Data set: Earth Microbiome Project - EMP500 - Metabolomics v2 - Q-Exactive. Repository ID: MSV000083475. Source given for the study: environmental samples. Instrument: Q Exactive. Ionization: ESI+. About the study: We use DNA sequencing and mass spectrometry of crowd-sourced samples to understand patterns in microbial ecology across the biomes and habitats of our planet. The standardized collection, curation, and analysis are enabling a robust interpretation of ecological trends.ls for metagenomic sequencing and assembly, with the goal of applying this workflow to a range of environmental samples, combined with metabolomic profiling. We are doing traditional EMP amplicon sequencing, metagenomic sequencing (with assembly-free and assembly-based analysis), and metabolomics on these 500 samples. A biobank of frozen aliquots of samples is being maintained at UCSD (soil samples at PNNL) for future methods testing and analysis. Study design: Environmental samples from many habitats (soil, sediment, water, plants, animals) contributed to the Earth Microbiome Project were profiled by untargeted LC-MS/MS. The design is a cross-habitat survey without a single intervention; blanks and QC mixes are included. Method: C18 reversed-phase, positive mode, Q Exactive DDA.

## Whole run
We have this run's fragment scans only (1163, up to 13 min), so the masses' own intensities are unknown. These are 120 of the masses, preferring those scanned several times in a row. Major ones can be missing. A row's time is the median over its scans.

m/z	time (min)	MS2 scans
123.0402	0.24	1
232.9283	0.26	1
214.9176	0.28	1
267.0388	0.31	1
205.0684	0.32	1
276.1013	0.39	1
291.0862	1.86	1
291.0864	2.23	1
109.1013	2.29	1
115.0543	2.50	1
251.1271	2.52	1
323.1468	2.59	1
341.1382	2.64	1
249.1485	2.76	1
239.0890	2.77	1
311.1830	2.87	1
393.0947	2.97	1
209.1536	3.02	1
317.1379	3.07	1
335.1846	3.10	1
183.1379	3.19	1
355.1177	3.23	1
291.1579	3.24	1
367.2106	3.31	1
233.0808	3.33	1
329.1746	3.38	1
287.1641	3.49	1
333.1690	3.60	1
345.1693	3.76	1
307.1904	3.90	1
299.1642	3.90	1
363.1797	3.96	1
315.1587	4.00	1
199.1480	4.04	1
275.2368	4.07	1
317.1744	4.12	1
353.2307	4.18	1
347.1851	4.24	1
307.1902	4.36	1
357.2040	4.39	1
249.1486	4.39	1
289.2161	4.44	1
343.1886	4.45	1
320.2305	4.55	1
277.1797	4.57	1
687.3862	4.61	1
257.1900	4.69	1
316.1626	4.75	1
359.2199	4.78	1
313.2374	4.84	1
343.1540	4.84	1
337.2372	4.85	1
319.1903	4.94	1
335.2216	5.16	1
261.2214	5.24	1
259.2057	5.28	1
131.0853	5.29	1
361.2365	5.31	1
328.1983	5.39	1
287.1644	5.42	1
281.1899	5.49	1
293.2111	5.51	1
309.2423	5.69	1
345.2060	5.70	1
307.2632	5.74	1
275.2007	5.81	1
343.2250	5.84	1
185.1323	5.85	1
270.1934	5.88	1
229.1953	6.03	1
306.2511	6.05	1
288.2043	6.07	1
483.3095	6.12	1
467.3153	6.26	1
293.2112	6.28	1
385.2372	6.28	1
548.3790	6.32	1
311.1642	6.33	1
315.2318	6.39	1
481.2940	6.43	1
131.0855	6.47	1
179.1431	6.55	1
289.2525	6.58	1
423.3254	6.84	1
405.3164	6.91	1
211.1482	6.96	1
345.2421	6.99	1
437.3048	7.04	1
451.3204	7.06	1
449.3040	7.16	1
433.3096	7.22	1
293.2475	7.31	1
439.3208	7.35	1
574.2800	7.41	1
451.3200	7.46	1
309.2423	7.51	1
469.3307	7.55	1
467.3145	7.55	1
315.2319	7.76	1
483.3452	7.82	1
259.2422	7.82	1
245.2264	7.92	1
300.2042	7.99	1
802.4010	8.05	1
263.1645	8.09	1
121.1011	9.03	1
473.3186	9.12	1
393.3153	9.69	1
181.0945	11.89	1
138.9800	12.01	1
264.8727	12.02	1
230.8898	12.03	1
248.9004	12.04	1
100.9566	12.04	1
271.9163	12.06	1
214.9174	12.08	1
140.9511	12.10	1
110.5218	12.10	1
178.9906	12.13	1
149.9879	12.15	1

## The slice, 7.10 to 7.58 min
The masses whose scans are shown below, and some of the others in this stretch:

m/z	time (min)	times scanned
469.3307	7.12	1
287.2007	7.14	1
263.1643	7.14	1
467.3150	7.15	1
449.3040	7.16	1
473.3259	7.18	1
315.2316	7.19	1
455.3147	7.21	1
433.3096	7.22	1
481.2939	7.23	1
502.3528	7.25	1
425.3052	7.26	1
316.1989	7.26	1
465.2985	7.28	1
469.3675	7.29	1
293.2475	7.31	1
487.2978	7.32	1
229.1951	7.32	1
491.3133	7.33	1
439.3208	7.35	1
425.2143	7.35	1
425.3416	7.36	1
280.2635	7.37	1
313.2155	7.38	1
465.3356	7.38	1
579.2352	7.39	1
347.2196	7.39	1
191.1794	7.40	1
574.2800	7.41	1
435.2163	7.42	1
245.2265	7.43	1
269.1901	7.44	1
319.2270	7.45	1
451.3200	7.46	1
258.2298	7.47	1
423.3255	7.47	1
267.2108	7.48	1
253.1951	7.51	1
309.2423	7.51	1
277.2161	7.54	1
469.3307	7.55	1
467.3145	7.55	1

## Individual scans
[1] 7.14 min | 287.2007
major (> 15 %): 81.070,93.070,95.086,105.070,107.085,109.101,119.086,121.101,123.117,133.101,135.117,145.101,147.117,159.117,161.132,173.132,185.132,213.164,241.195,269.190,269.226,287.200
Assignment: Ion formula C19H27O2+; adduct and structure open. (p = 1.00).
Annotated peaks: 287.200 C19H27O2+ precursor | 269.190 C19H25O+ | 241.195 C18H25+ | 213.164 C16H21+ | 185.132 C14H17+ | 161.132 C12H17+ | 123.117 C9H15+ | 119.086 C9H11+ | 109.101 C8H13+ | 107.085 C8H11+ | 105.070 C8H9+ | 95.086 C7H11+ | 93.070 C7H9+ | 81.070 C6H9+

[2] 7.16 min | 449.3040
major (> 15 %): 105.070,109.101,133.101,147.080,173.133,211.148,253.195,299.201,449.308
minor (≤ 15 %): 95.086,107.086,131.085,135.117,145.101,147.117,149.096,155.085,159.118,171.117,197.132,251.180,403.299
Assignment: Ion formula C30H41O3+; adduct and structure open. (p = 0.99).
Annotated peaks: 449.308 C30H41O3+ precursor | 403.299 C29H39O+ | 299.201 C20H27O2+ | 253.195 C19H25+ | 251.180 C19H23+ | 211.148 C16H19+ | 197.132 C15H17+ | 155.085 C12H11+ | 149.096 C10H13O+ | 147.080 C10H11O+ | 109.101 C8H13+ | 107.086 C8H11+ | 105.070 C8H9+ | 95.086 C7H11+

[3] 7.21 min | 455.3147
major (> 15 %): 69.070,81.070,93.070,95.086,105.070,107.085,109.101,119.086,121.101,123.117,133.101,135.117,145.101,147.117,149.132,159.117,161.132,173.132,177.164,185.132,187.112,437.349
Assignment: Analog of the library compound (CC1(C(=O)O)CCC2(C)CCC3(C)C(=C2C1)CC(=O)C1C2(C)CCC(=O)C(C)(C)C2CCC13C); mass difference -14.0157, -CH2. That gives C29H42O4 ([M+H]+). Suggests one CH2 fewer (demethylated form or lower homolog). The link is tentative.
Annotated peaks: 185.132 C14H17+ | 177.164 C13H21+ | 161.132 C12H17+ | 149.132 C11H17+ | 123.117 C9H15+ | 119.086 C9H11+ | 109.101 C8H13+ | 107.085 C8H11+ | 105.070 C8H9+ | 95.086 C7H11+ | 93.070 C7H9+ | 81.070 C6H9+ | 69.070 C5H9+

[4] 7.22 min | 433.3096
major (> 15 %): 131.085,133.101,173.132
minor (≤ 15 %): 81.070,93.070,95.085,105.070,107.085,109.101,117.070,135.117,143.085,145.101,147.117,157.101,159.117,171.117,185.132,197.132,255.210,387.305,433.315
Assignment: Ion formula C30H41O2+; adduct and structure open. (p = 1.00).
Annotated peaks: 433.315 C30H41O2+ precursor | 387.305 C29H39+ | 255.210 C19H27+ | 185.132 C14H17+ | 109.101 C8H13+ | 107.085 C8H11+ | 105.070 C8H9+ | 95.085 C7H11+ | 93.070 C7H9+

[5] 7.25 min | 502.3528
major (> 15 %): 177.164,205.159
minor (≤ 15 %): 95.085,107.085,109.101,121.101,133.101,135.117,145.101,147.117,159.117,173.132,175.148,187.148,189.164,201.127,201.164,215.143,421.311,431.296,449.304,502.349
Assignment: Likely formula C30H44O5 ([M+NH4]+, ion C30H48NO5+). (p = 0.99). Likely class: Prenol lipids.
Structure candidates for C30H44O5 [M+NH4]+, most likely first: Propapyriogenin A2, CC1(C)CC2C3=CC(O)C4C5(C)CCC(=O)C(C)(C)C5CCC4(C)C3(C)CCC2(C(=O)O)CC1=O, p=40% | CC1(C)CCC23CCC4(C=O)C5(C)CCC6C(C)(C)C(=O)CCC6(C)C5CC(O)C4(OC2=O)C3C1, p=5% | not listed, p=55%
Annotated peaks: 502.349 C30H48NO5+ precursor | 449.304 C30H41O3+ | 215.143 C15H19O+ | 205.159 C14H21O+ | 201.164 C15H21+ | 201.127 C14H17O+ | 189.164 C14H21+ | 187.148 C14H19+ | 177.164 C13H21+ | 175.148 C13H19+ | 109.101 C8H13+ | 107.085 C8H11+ | 95.085 C7H11+

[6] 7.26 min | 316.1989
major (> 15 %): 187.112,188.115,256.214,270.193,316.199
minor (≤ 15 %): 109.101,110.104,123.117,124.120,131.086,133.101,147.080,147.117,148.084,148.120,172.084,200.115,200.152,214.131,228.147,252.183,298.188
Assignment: Ion formula C20H27O3+; adduct and structure open. The selected precursor is its M+1 isotope peak.

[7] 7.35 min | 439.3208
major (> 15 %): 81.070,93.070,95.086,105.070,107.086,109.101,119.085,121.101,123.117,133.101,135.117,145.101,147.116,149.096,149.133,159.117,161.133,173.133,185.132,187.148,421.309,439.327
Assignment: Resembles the [M+H-H2O]+ spectrum of 9-acetyl-17-hydroxy-10,14-dimethyl-20-oxahexacyclo[11.9.0.0<2,10>.0<4,9>.0<14, 19>.0<19,21>]docosane (CC(=O)C12CCCCC1CC1C3CC4OC45CC(O)CCC5(C)C3CCC12C, m/z 369.2788); the precursor differs by +C4H6O. That gives C29H43O3+. The link is tentative.
Annotated peaks: 421.309 C29H41O2+ | 187.148 C14H19+ | 185.132 C14H17+ | 161.133 C12H17+ | 149.133 C11H17+ | 149.096 C10H13O+ | 119.085 C9H11+ | 109.101 C8H13+ | 107.086 C8H11+ | 105.070 C8H9+ | 95.086 C7H11+ | 93.070 C7H9+ | 81.070 C6H9+

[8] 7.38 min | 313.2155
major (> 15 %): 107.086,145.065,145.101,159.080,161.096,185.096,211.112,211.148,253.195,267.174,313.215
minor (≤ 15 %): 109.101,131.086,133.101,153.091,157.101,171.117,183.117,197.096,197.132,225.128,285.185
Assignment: Ion formula C21H29O2+; adduct and structure open. (p = 1.00).
Structure candidates for C21H30O3 [M+H-H2O]+, most likely first: Dehydroepiandrosterone acetate, CC(=O)OC1CCC2(C)C(=CCC3C4CCC(=O)C4(C)CCC32)C1, p=22% | not listed, p=78%
Annotated peaks: 313.215 C21H29O2+ precursor | 285.185 C19H25O2+ | 267.174 C19H23O+ | 253.195 C19H25+ | 225.128 C16H17O+ | 211.148 C16H19+ | 211.112 C15H15O+ | 197.132 C15H17+ | 197.096 C14H13O+ | 185.096 C13H13O+ | 183.117 C14H15+ | 161.096 C11H13O+ | 159.080 C11H11O+ | 153.091 C9H13O2+ | 145.065 C10H9O+ | 109.101 C8H13+ | 107.086 C8H11+

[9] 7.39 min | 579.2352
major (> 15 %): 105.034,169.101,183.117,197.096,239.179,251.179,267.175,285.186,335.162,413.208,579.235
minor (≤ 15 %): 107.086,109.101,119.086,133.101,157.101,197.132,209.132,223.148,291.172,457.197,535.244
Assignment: Likely formula C34H36O7 ([M+Na]+, ion C34H36NaO7+). (p = 0.92). Likely class: Prenol lipids. This ion alone may not settle the call.
Annotated peaks: 579.235 C34H36NaO7+ precursor | 535.244 C33H36NaO5+ | 413.208 C26H30NaO3+ | 335.162 C20H24NaO3+ | 291.172 C19H24NaO+ | 267.175 C19H23O+ | 251.179 C19H23+ | 239.179 C18H23+ | 223.148 C17H19+ | 209.132 C16H17+ | 197.132 C15H17+ | 197.096 C14H13O+ | 183.117 C14H15+ | 169.101 C13H13+ | 119.086 C9H11+ | 109.101 C8H13+ | 107.086 C8H11+ | 105.034 C7H5O+

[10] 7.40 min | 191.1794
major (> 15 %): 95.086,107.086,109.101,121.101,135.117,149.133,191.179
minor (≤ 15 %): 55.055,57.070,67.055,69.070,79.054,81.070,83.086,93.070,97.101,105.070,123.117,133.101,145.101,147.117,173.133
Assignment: Ion formula C14H23+; adduct and structure open. (p = 1.00).
Annotated peaks: 191.179 C14H23+ precursor | 149.133 C11H17+ | 123.117 C9H15+ | 109.101 C8H13+ | 107.086 C8H11+ | 105.070 C8H9+ | 97.101 C7H13+ | 95.086 C7H11+ | 93.070 C7H9+ | 83.086 C6H11+ | 81.070 C6H9+ | 79.054 C6H7+ | 69.070 C5H9+ | 67.055 C5H7+ | 57.070 C4H9+ | 55.055 C4H7+

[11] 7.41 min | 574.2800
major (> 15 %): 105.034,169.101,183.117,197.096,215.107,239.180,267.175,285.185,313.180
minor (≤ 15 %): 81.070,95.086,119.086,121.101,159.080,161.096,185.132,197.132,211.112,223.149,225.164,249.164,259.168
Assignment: Appears at about the same time as scan 9, and together they fit one molecule, C34H36O7, as [M+Na]+ there and [M+NH4]+ here. So this ion is probably C34H40NO7+.
Structure candidates for C34H36O7 [M+NH4]+, most likely first: Scabronine C, CC(C)C1=C2C3CC(OC(=O)c4ccccc4)C(COC(=O)c4ccccc4)=CC(=O)C3(C)CCC2(C(=O)O)CC1, p=21% | C=C1C2CCC3C4(C)CCCC(C)(C(=O)O)C4C(OC(=O)c4ccccc4)C(=O)C3(C2)C1OC(=O)c1ccccc1 (in silico), p=3% | not listed, p=76%
Annotated peaks: 313.180 C20H25O3+ | 285.185 C19H25O2+ | 267.175 C19H23O+ | 249.164 C19H21+ | 239.180 C18H23+ | 225.164 C17H21+ | 223.149 C17H19+ | 215.107 C14H15O2+ | 211.112 C15H15O+ | 197.132 C15H17+ | 197.096 C14H13O+ | 185.132 C14H17+ | 183.117 C14H15+ | 169.101 C13H13+ | 161.096 C11H13O+ | 159.080 C11H11O+ | 119.086 C9H11+ | 105.034 C7H5O+ | 95.086 C7H11+ | 81.070 C6H9+

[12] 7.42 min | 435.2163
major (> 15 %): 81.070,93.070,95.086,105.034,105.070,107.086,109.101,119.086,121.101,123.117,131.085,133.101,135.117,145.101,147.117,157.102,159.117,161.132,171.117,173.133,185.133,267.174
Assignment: Ion formula probably C27H31O5+. (p = 0.70).
Annotated peaks: 267.174 C19H23O+ | 185.133 C14H17+ | 161.132 C12H17+ | 123.117 C9H15+ | 119.086 C9H11+ | 109.101 C8H13+ | 107.086 C8H11+ | 105.070 C8H9+ | 105.034 C7H5O+ | 95.086 C7H11+ | 93.070 C7H9+ | 81.070 C6H9+

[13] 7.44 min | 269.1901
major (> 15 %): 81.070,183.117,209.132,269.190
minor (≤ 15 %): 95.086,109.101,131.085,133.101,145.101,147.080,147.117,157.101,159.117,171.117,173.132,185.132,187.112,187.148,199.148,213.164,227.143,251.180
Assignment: Ion formula C19H25O+; adduct and structure open. (p = 1.00).
Annotated peaks: 269.190 C19H25O+ precursor | 251.180 C19H23+ | 227.143 C16H19O+ | 213.164 C16H21+ | 209.132 C16H17+ | 199.148 C15H19+ | 187.148 C14H19+ | 187.112 C13H15O+ | 185.132 C14H17+ | 183.117 C14H15+ | 147.080 C10H11O+ | 109.101 C8H13+ | 95.086 C7H11+ | 81.070 C6H9+

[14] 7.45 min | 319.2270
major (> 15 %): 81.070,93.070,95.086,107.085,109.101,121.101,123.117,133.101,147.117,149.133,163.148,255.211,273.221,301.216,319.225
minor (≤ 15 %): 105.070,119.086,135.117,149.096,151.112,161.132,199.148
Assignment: Ion formula C20H31O3+; adduct and structure open. (p = 1.00). Likely class: Prenol lipids.
Annotated peaks: 319.225 C20H31O3+ precursor | 301.216 C20H29O2+ | 273.221 C19H29O+ | 255.211 C19H27+ | 199.148 C15H19+ | 163.148 C12H19+ | 161.132 C12H17+ | 151.112 C10H15O+ | 149.133 C11H17+ | 149.096 C10H13O+ | 123.117 C9H15+ | 119.086 C9H11+ | 109.101 C8H13+ | 107.085 C8H11+ | 105.070 C8H9+ | 95.086 C7H11+ | 93.070 C7H9+ | 81.070 C6H9+

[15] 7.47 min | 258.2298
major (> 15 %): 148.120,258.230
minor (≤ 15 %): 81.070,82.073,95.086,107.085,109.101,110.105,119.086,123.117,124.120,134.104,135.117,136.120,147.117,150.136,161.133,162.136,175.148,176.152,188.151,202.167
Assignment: Ion formula C19H29+; adduct and structure open. The selected precursor is its M+1 isotope peak.

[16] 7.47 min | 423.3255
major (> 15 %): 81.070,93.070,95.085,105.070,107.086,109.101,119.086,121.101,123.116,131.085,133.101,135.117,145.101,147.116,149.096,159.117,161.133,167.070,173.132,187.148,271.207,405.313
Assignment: Small ions: 167.070 C9H11O3+, 161.133 C12H17+, 149.096 C10H13O+, 123.116 C9H15+, 119.086 C9H11+, 109.101 C8H13+, 107.086 C8H11+, 105.070 C8H9+, 95.085 C7H11+, 93.070 C7H9+, 81.070 C6H9+.

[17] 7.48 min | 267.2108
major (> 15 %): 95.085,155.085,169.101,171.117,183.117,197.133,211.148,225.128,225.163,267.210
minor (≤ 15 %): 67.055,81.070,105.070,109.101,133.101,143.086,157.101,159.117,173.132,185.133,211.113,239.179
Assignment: Ion formula C20H27+; adduct and structure open. (p = 1.00).
Annotated peaks: 267.210 C20H27+ precursor | 239.179 C18H23+ | 225.163 C17H21+ | 211.148 C16H19+ | 197.133 C15H17+ | 185.133 C14H17+ | 183.117 C14H15+ | 169.101 C13H13+ | 155.085 C12H11+ | 143.086 C11H11+ | 109.101 C8H13+ | 105.070 C8H9+ | 95.085 C7H11+ | 81.070 C6H9+ | 67.055 C5H7+

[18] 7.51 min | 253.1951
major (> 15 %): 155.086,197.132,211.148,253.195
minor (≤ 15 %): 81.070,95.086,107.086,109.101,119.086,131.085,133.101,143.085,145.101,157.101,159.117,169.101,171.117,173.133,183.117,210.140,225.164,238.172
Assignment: Ion formula C19H25+; adduct and structure open. (p = 1.00).
Annotated peaks: 253.195 C19H25+ precursor | 238.172 C18H22+• | 225.164 C17H21+ | 211.148 C16H19+ | 197.132 C15H17+ | 183.117 C14H15+ | 169.101 C13H13+ | 155.086 C12H11+ | 143.085 C11H11+ | 119.086 C9H11+ | 109.101 C8H13+ | 107.086 C8H11+ | 95.086 C7H11+ | 81.070 C6H9+

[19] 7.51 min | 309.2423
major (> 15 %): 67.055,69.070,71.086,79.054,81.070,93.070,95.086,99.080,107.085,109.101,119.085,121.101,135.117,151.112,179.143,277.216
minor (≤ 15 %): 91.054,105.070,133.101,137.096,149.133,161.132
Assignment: Tentatively the lipid FA 18:3;O methyl ester (C19H32O3, [M+H]+). (p = 0.65).
Annotated peaks: 277.216 C18H29O2+ | 179.143 C12H19O+ | 161.132 C12H17+ | 151.112 C10H15O+ | 149.133 C11H17+ | 137.096 C9H13O+ | 119.085 C9H11+ | 109.101 C8H13+ | 107.085 C8H11+ | 105.070 C8H9+ | 99.080 C6H11O+ | 95.086 C7H11+ | 93.070 C7H9+ | 91.054 C7H7+ | 81.070 C6H9+ | 79.054 C6H7+ | 71.086 C5H11+ | 69.070 C5H9+ | 67.055 C5H7+

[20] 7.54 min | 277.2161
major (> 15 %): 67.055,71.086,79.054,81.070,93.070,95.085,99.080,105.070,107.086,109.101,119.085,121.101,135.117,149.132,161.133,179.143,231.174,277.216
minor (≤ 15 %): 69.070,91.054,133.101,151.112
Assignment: Ion formula C18H29O2+; adduct and structure open. May be an in-source fragment. (p = 1.00).
Annotated peaks: 277.216 C18H29O2+ precursor | 231.174 C16H23O+ | 179.143 C12H19O+ | 161.133 C12H17+ | 151.112 C10H15O+ | 149.132 C11H17+ | 119.085 C9H11+ | 109.101 C8H13+ | 107.086 C8H11+ | 105.070 C8H9+ | 99.080 C6H11O+ | 95.085 C7H11+ | 93.070 C7H9+ | 91.054 C7H7+ | 81.070 C6H9+ | 79.054 C6H7+ | 71.086 C5H11+ | 69.070 C5H9+ | 67.055 C5H7+

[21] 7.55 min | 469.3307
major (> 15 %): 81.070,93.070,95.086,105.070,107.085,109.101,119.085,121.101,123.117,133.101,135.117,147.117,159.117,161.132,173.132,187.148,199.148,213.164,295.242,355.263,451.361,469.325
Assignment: Small ions: 161.132 C12H17+, 123.117 C9H15+, 119.085 C9H11+, 109.101 C8H13+, 107.085 C8H11+, 105.070 C8H9+, 95.086 C7H11+, 93.070 C7H9+, 81.070 C6H9+.

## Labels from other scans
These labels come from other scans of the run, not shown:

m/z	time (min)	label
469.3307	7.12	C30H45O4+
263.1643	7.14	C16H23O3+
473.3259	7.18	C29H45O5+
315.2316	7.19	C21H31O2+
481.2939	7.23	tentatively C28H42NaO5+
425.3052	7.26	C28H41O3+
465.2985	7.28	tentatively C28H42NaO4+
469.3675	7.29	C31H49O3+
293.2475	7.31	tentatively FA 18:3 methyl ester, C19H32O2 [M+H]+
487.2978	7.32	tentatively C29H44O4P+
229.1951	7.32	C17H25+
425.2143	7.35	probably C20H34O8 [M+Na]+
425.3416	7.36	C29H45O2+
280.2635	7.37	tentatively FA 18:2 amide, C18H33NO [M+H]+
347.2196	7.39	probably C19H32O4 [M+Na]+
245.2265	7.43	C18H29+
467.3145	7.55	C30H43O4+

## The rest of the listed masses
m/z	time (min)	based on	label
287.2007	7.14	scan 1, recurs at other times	C19H27O2+ (perhaps background, or a peak's tail)
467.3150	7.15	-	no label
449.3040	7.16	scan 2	C30H41O3+
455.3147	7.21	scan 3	probably C29H42O4 [M+H]+
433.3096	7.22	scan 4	C30H41O2+
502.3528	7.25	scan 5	probably C30H44O5 [M+NH4]+
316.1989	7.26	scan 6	perhaps an isotope peak of C20H27O3+
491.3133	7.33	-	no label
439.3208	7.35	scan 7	C29H43O3+
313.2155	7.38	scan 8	C21H29O2+
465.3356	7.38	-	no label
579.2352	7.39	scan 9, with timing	probably [M+Na]+ of the molecule that gives 574.2800 (C34H36O7)
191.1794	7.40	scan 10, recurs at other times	C14H23+ (perhaps background, or a peak's tail)
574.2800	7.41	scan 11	probably C34H36O7 [M+NH4]+
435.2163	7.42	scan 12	tentatively C27H31O5+
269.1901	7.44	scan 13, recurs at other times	C19H25O+ (perhaps background, or a peak's tail)
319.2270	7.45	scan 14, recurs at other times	C20H31O3+ (perhaps background, or a peak's tail)
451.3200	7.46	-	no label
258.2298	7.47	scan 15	perhaps an isotope peak of C19H29+
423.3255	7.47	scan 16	no label
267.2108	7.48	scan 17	C20H27+
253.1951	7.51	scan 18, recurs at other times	C19H25+ (perhaps background, or a peak's tail)
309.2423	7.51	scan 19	tentatively FA 18:3;O methyl ester, C19H32O3 [M+H]+
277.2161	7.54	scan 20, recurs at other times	C18H29O2+ (perhaps background, or a peak's tail)
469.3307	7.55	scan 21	no label

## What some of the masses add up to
- At 7.41 min, 2 masses probably come from one molecule, C34H36O7: 574.2800 [M+NH4]+ and 579.2352 [M+Na]+.